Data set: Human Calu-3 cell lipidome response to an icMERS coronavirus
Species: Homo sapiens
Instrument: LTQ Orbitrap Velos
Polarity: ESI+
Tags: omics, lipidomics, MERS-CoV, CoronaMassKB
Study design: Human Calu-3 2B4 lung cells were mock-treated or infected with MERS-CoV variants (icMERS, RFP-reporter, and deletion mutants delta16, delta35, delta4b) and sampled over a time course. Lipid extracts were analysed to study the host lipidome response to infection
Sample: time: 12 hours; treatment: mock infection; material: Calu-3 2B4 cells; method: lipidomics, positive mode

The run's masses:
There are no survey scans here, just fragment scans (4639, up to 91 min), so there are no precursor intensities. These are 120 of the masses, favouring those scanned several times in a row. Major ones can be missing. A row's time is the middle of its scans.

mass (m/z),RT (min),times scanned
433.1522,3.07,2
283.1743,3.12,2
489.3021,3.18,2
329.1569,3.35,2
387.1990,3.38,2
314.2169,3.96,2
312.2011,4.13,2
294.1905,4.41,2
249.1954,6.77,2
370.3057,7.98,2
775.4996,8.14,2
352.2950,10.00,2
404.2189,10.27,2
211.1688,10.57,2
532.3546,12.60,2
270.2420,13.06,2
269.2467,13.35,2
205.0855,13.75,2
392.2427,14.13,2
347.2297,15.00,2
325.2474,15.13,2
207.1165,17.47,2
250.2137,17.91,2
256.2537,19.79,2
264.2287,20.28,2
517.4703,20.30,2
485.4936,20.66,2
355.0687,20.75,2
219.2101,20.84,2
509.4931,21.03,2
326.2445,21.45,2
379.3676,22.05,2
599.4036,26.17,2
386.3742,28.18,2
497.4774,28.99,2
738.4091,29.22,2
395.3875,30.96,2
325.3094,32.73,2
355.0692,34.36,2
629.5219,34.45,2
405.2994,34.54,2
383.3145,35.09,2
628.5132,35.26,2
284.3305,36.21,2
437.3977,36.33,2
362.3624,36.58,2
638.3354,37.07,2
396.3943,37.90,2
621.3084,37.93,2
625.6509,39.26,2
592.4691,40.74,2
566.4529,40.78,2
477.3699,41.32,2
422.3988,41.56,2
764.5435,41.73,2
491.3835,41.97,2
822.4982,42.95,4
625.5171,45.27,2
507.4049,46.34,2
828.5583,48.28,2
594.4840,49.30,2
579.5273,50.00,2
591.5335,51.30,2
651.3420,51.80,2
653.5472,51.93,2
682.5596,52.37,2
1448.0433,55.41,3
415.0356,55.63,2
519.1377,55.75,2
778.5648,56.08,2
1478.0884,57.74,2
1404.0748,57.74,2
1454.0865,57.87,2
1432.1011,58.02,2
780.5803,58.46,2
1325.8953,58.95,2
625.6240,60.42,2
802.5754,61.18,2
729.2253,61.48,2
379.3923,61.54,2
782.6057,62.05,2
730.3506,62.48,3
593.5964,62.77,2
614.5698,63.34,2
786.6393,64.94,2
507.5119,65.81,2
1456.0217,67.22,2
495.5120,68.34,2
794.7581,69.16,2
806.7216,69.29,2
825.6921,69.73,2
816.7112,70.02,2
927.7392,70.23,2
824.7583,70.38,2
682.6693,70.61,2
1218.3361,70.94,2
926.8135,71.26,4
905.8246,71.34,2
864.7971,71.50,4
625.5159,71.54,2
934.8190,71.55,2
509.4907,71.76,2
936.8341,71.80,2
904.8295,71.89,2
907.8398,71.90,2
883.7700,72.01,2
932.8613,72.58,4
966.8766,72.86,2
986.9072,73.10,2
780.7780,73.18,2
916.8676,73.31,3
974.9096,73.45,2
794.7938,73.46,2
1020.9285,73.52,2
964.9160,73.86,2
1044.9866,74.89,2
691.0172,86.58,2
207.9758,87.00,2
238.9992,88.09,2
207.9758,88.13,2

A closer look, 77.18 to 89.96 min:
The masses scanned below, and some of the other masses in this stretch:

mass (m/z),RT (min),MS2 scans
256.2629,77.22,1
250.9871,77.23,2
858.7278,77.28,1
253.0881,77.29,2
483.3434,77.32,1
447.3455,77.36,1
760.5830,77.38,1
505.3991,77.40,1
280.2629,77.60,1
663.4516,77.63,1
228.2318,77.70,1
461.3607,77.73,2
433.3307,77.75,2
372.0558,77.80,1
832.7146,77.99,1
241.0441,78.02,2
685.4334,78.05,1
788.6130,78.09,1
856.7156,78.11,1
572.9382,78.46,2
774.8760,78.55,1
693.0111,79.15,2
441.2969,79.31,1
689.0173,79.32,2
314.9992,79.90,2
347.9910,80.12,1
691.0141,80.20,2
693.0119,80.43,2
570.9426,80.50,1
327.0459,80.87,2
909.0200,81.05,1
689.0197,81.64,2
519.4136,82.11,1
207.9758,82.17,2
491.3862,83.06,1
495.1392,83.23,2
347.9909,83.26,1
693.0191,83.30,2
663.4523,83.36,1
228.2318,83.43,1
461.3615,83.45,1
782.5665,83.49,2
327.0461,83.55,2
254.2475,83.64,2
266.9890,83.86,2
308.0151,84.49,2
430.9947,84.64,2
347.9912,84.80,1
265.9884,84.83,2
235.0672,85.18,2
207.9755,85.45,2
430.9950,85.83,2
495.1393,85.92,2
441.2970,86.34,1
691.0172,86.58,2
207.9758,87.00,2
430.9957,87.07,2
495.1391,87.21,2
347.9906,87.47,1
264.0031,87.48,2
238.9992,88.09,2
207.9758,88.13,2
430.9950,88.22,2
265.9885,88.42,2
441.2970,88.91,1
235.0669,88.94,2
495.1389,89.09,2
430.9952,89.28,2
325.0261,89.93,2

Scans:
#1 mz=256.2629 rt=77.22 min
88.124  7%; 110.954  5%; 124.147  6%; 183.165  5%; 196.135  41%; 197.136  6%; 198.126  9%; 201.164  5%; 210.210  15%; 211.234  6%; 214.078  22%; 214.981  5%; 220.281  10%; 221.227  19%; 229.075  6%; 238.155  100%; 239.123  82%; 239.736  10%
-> Best ion formula, uncertain: C16H34NO+. Much of the strong signal is not assigned to this ion.

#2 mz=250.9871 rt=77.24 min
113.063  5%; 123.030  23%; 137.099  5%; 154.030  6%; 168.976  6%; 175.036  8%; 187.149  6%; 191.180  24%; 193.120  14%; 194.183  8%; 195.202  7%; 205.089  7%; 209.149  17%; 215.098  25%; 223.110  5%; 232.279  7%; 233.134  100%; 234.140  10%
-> Reads as inorganic or metal-containing ion. This scan alone may not settle the call. (p = 0.78)

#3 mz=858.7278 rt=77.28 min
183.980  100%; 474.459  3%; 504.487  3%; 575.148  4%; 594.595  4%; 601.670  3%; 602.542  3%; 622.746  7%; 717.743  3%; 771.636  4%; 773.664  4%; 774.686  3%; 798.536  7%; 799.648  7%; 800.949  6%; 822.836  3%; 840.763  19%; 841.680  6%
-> Best ion formula, uncertain: C50H101NO7P+. This ion alone may not settle the call.

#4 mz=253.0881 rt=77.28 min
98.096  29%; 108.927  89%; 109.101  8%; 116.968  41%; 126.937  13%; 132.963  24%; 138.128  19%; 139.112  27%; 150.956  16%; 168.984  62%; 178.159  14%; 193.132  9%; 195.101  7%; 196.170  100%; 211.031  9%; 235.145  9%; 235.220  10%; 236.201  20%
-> Fragments with one fitting formula: 139.112 C9H15O+, 109.101 C8H13+. No confident formula. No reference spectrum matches.

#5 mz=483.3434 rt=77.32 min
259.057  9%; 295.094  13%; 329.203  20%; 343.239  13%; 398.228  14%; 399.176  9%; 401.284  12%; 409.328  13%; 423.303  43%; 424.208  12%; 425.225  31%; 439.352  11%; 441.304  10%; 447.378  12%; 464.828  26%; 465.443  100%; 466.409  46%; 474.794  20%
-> Ion formula C29H48NaO4+; adduct and structure open. This ion alone may not settle the call.

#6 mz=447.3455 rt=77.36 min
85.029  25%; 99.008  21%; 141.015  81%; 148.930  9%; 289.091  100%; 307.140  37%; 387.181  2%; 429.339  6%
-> Best ion formula, uncertain: C28H47O4+. This scan alone may not settle the call. Much of the strong signal is not assigned to this ion.

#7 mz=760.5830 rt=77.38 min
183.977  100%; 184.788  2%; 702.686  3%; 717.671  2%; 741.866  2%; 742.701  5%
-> Best ion formula, uncertain: C42H83NO8P+. (p = 0.87)

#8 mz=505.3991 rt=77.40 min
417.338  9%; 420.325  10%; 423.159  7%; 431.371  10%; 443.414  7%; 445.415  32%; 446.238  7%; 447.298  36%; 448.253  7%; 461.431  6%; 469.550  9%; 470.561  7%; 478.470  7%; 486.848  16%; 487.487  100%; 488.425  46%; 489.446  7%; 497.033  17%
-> Best ion formula, uncertain: C30H53N2O4+. This scan alone may not settle the call.

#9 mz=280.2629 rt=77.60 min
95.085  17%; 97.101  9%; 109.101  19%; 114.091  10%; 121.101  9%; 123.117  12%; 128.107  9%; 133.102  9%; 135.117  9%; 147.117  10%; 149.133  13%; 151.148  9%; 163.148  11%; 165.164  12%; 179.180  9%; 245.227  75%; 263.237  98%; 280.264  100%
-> C18H34NO+; most likely C18H33NO as [M+H]+. No structure assigned. (p = 0.88).
Peak assignments:
- 280.264 = C18H34NO+ (precursor)
- 263.237 = C18H31O+
- 245.227 = C18H29+
- 179.180 = C13H23+
- 165.164 = C12H21+
- 163.148 = C12H19+
- 151.148 = C11H19+
- 149.133 = C11H17+
- 147.117 = C11H15+
- 135.117 = C10H15+
- 133.102 = C10H13+
- 128.107 = C7H14NO+
- 123.117 = C9H15+
- 121.101 = C9H13+
- 114.091 = C6H12NO+
- 109.101 = C8H13+
- 97.101 = C7H13+
- 95.085 = C7H11+

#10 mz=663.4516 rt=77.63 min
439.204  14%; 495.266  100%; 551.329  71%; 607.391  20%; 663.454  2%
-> Tentatively Tris(2,4-di-tert-butylphenyl)phosphate, CC(C)(C)c1ccc(OP(=O)(Oc2ccc(C(C)(C)C)cc2C(C)(C)C)Oc2ccc(C(C)(C)C)cc2C(C)(C)C)c(C(C)(C)C)c1 (C42H63O4P, [M+H]+). (p = 0.54). Likely class: Organic phosphoric acids and derivatives.
Possible structures for C42H63O4P [M+H]+ (probability):
- Tris(2,4-di-tert-butylphenyl)phosphate, CC(C)(C)c1ccc(OP(=O)(Oc2ccc(C(C)(C)C)cc2C(C)(C)C)Oc2ccc(C(C)(C)C)cc2C(C)(C)C)c(C(C)(C)C)c1: 0.54
- tris(3,5-ditert-butylphenyl) phosphate, CC(C)(C)c1cc(OP(=O)(Oc2cc(C(C)(C)C)cc(C(C)(C)C)c2)Oc2cc(C(C)(C)C)cc(C(C)(C)C)c2)cc(C(C)(C)C)c1: 0.04
- other: 0.42
Peak assignments:
- 663.454 = C42H64O4P+ (precursor)
- 607.391 = C38H56O4P+
- 551.329 = C34H48O4P+
- 495.266 = C30H40O4P+
- 439.204 = C26H32O4P+

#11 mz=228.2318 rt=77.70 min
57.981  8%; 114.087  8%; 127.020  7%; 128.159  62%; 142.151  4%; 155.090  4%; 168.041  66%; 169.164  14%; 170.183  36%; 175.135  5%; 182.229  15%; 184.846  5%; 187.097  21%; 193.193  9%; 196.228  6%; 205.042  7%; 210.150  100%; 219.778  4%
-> Best ion formula, uncertain: C14H30NO+. This scan alone may not settle the call. Much of the strong signal is not assigned to this ion.

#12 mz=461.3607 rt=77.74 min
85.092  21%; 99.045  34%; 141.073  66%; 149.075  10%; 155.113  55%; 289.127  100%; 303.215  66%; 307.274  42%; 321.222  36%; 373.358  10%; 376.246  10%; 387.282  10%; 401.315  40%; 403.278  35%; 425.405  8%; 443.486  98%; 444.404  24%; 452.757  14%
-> Best ion formula, uncertain: C29H49O4+. This scan alone may not settle the call. Much of the strong signal is not assigned to this ion.

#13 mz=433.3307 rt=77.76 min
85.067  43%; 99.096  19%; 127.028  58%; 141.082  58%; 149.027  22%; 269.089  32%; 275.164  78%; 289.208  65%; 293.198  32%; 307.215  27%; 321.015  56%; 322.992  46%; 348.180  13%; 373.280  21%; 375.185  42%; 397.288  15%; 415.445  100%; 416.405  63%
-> Best ion formula, uncertain: C27H45O4+. This scan alone may not settle the call. Much of the strong signal is not assigned to this ion.

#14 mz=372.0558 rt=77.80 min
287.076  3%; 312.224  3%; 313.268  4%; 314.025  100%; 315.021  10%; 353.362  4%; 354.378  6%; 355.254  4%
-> Reads as inorganic or metal-containing ion. This scan alone may not settle the call. (p = 0.77)

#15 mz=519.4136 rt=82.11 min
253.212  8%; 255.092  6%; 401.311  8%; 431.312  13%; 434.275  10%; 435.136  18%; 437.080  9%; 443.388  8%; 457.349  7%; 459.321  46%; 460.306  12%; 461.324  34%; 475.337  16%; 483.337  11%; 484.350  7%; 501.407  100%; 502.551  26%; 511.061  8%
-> Best ion formula, uncertain: C31H55N2O4+.

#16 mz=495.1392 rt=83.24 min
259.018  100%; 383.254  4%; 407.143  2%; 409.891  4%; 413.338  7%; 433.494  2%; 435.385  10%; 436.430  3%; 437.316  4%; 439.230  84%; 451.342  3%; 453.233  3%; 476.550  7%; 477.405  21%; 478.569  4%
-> Best ion formula, uncertain: C23H25ClN4NaO5+. This ion alone may not settle the call.

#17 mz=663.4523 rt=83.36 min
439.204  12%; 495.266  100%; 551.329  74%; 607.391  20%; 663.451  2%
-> Tentatively Tris(2,4-di-tert-butylphenyl)phosphate, CC(C)(C)c1ccc(OP(=O)(Oc2ccc(C(C)(C)C)cc2C(C)(C)C)Oc2ccc(C(C)(C)C)cc2C(C)(C)C)c(C(C)(C)C)c1 (C42H63O4P, [M+H]+). (p = 0.54).
Possible structures for C42H63O4P [M+H]+ (probability):
- Tris(2,4-di-tert-butylphenyl)phosphate, CC(C)(C)c1ccc(OP(=O)(Oc2ccc(C(C)(C)C)cc2C(C)(C)C)Oc2ccc(C(C)(C)C)cc2C(C)(C)C)c(C(C)(C)C)c1: 0.54
- tris(3,5-ditert-butylphenyl) phosphate, CC(C)(C)c1cc(OP(=O)(Oc2cc(C(C)(C)C)cc(C(C)(C)C)c2)Oc2cc(C(C)(C)C)cc(C(C)(C)C)c2)cc(C(C)(C)C)c1: 0.04
- other: 0.42
Peak assignments:
- 663.451 = C42H64O4P+ (precursor)
- 607.391 = C38H56O4P+
- 551.329 = C34H48O4P+
- 495.266 = C30H40O4P+
- 439.204 = C26H32O4P+

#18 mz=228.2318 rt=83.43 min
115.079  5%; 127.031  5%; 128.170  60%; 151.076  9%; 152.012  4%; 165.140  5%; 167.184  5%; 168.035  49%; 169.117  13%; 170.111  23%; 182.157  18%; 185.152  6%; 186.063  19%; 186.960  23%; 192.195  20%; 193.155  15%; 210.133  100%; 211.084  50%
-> Best ion formula, uncertain: C14H30NO+. This scan alone may not settle the call. Much of the strong signal is not assigned to this ion.

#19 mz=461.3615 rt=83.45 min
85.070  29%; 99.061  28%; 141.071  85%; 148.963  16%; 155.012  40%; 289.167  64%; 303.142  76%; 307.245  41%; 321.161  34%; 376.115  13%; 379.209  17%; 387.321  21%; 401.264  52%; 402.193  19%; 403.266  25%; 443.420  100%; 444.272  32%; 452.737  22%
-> Best ion formula, uncertain: C29H49O4+. This scan alone may not settle the call. Much of the strong signal is not assigned to this ion.

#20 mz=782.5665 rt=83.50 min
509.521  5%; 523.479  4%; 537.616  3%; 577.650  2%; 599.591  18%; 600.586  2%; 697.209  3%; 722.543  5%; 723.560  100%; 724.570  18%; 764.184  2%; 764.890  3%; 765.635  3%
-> Ion formula C42H82NNaO8P+; adduct and structure open. This scan alone may not settle the call.

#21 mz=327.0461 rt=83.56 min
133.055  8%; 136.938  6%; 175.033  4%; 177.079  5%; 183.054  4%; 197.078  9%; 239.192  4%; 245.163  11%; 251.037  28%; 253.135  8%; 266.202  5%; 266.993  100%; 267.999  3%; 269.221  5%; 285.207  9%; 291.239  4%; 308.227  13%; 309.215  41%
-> Best ion formula, uncertain: C13H15N2O4S2+. This scan alone may not settle the call. Much of the strong signal is not assigned to this ion.

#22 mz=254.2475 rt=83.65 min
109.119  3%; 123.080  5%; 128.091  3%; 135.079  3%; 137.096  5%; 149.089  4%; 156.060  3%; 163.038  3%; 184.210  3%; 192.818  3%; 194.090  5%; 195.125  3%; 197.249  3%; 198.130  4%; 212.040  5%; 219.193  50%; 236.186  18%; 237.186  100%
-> Ion formula C16H32NO+; adduct and structure open. This scan alone may not settle the call. Much of the strong signal is not assigned to this ion.

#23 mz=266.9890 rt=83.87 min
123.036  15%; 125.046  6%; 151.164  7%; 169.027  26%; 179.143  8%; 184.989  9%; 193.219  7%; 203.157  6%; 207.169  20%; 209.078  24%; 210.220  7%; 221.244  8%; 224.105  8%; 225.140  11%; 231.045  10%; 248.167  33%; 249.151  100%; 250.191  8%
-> Reads as inorganic or metal-containing ion. This scan alone may not settle the call. (p = 0.78)

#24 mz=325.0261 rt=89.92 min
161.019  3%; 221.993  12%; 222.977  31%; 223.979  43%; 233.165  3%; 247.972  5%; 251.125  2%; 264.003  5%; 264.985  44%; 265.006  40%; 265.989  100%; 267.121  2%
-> Reads as metal adduct ion. (p = 0.52)

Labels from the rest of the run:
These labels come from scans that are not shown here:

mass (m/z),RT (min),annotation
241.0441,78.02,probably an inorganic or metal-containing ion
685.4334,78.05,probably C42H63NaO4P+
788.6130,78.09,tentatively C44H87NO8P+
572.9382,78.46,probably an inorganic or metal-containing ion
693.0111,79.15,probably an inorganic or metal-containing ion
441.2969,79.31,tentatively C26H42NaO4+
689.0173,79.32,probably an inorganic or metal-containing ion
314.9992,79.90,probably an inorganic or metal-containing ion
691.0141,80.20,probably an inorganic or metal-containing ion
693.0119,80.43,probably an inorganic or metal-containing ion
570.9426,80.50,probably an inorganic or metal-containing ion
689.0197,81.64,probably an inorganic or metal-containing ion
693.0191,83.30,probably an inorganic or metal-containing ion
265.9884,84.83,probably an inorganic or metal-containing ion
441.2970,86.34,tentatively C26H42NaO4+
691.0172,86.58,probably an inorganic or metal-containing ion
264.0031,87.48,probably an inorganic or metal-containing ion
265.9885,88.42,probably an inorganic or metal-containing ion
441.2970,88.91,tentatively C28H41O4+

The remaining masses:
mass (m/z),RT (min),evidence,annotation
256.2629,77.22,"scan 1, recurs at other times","tentatively C16H34NO+ (the spectrum may be mixed) (perhaps background, or a peak's tail)"
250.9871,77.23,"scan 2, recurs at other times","probably an inorganic or metal-containing ion (perhaps background, or a peak's tail)"
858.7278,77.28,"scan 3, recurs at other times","tentatively C50H101NO7P+ (perhaps background, or a peak's tail)"
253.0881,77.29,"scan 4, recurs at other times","not assigned (perhaps background, or a peak's tail)"
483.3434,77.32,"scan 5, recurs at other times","probably C29H48NaO4+ (perhaps background, or a peak's tail)"
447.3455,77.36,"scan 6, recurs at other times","tentatively C28H47O4+ (the spectrum may be mixed) (perhaps background, or a peak's tail)"
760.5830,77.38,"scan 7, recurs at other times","tentatively C42H83NO8P+ (perhaps background, or a peak's tail)"
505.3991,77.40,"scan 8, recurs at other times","tentatively C30H53N2O4+ (perhaps background, or a peak's tail)"
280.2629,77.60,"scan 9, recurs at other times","probably C18H33NO [M+H]+ (perhaps background, or a peak's tail)"
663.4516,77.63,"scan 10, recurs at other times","tentatively Tris(2,4-di-tert-butylphenyl)phosphate, C42H63O4P [M+H]+, usually a lab contaminant (perhaps background, or a peak's tail)"
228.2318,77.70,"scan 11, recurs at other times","tentatively C14H30NO+ (the spectrum may be mixed) (perhaps background, or a peak's tail)"
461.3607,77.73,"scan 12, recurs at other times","tentatively C29H49O4+ (the spectrum may be mixed) (perhaps background, or a peak's tail)"
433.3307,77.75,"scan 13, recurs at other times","tentatively C27H45O4+ (the spectrum may be mixed) (perhaps background, or a peak's tail)"
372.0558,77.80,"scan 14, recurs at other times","probably an inorganic or metal-containing ion (perhaps background, or a peak's tail)"
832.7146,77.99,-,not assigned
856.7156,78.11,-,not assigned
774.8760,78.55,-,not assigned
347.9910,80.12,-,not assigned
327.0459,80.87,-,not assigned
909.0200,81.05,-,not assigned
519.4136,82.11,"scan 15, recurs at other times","tentatively C31H55N2O4+ (perhaps background, or a peak's tail)"
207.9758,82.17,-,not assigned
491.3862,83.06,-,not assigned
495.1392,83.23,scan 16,tentatively C23H25ClN4NaO5+
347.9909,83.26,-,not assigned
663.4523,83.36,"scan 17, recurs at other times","tentatively Tris(2,4-di-tert-butylphenyl)phosphate, C42H63O4P [M+H]+, usually a lab contaminant (perhaps background, or a peak's tail)"
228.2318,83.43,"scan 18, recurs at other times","tentatively C14H30NO+ (the spectrum may be mixed) (perhaps background, or a peak's tail)"
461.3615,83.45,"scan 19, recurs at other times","tentatively C29H49O4+ (the spectrum may be mixed) (perhaps background, or a peak's tail)"
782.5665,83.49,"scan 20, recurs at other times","probably C42H82NNaO8P+ (perhaps background, or a peak's tail)"
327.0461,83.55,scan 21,tentatively C13H15N2O4S2+ (the spectrum may be mixed)
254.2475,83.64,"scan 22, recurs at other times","probably C16H32NO+ (the spectrum may be mixed) (perhaps background, or a peak's tail)"
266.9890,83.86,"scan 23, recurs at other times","probably an inorganic or metal-containing ion (perhaps background, or a peak's tail)"
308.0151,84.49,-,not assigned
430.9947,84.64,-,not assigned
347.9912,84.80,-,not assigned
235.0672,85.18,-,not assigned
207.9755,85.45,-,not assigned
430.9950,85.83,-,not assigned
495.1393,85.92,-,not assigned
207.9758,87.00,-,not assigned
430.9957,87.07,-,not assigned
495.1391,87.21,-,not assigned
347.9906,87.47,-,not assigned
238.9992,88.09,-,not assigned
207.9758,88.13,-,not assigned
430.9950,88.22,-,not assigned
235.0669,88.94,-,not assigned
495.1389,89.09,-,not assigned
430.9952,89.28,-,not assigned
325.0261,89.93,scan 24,probably a metal adduct ion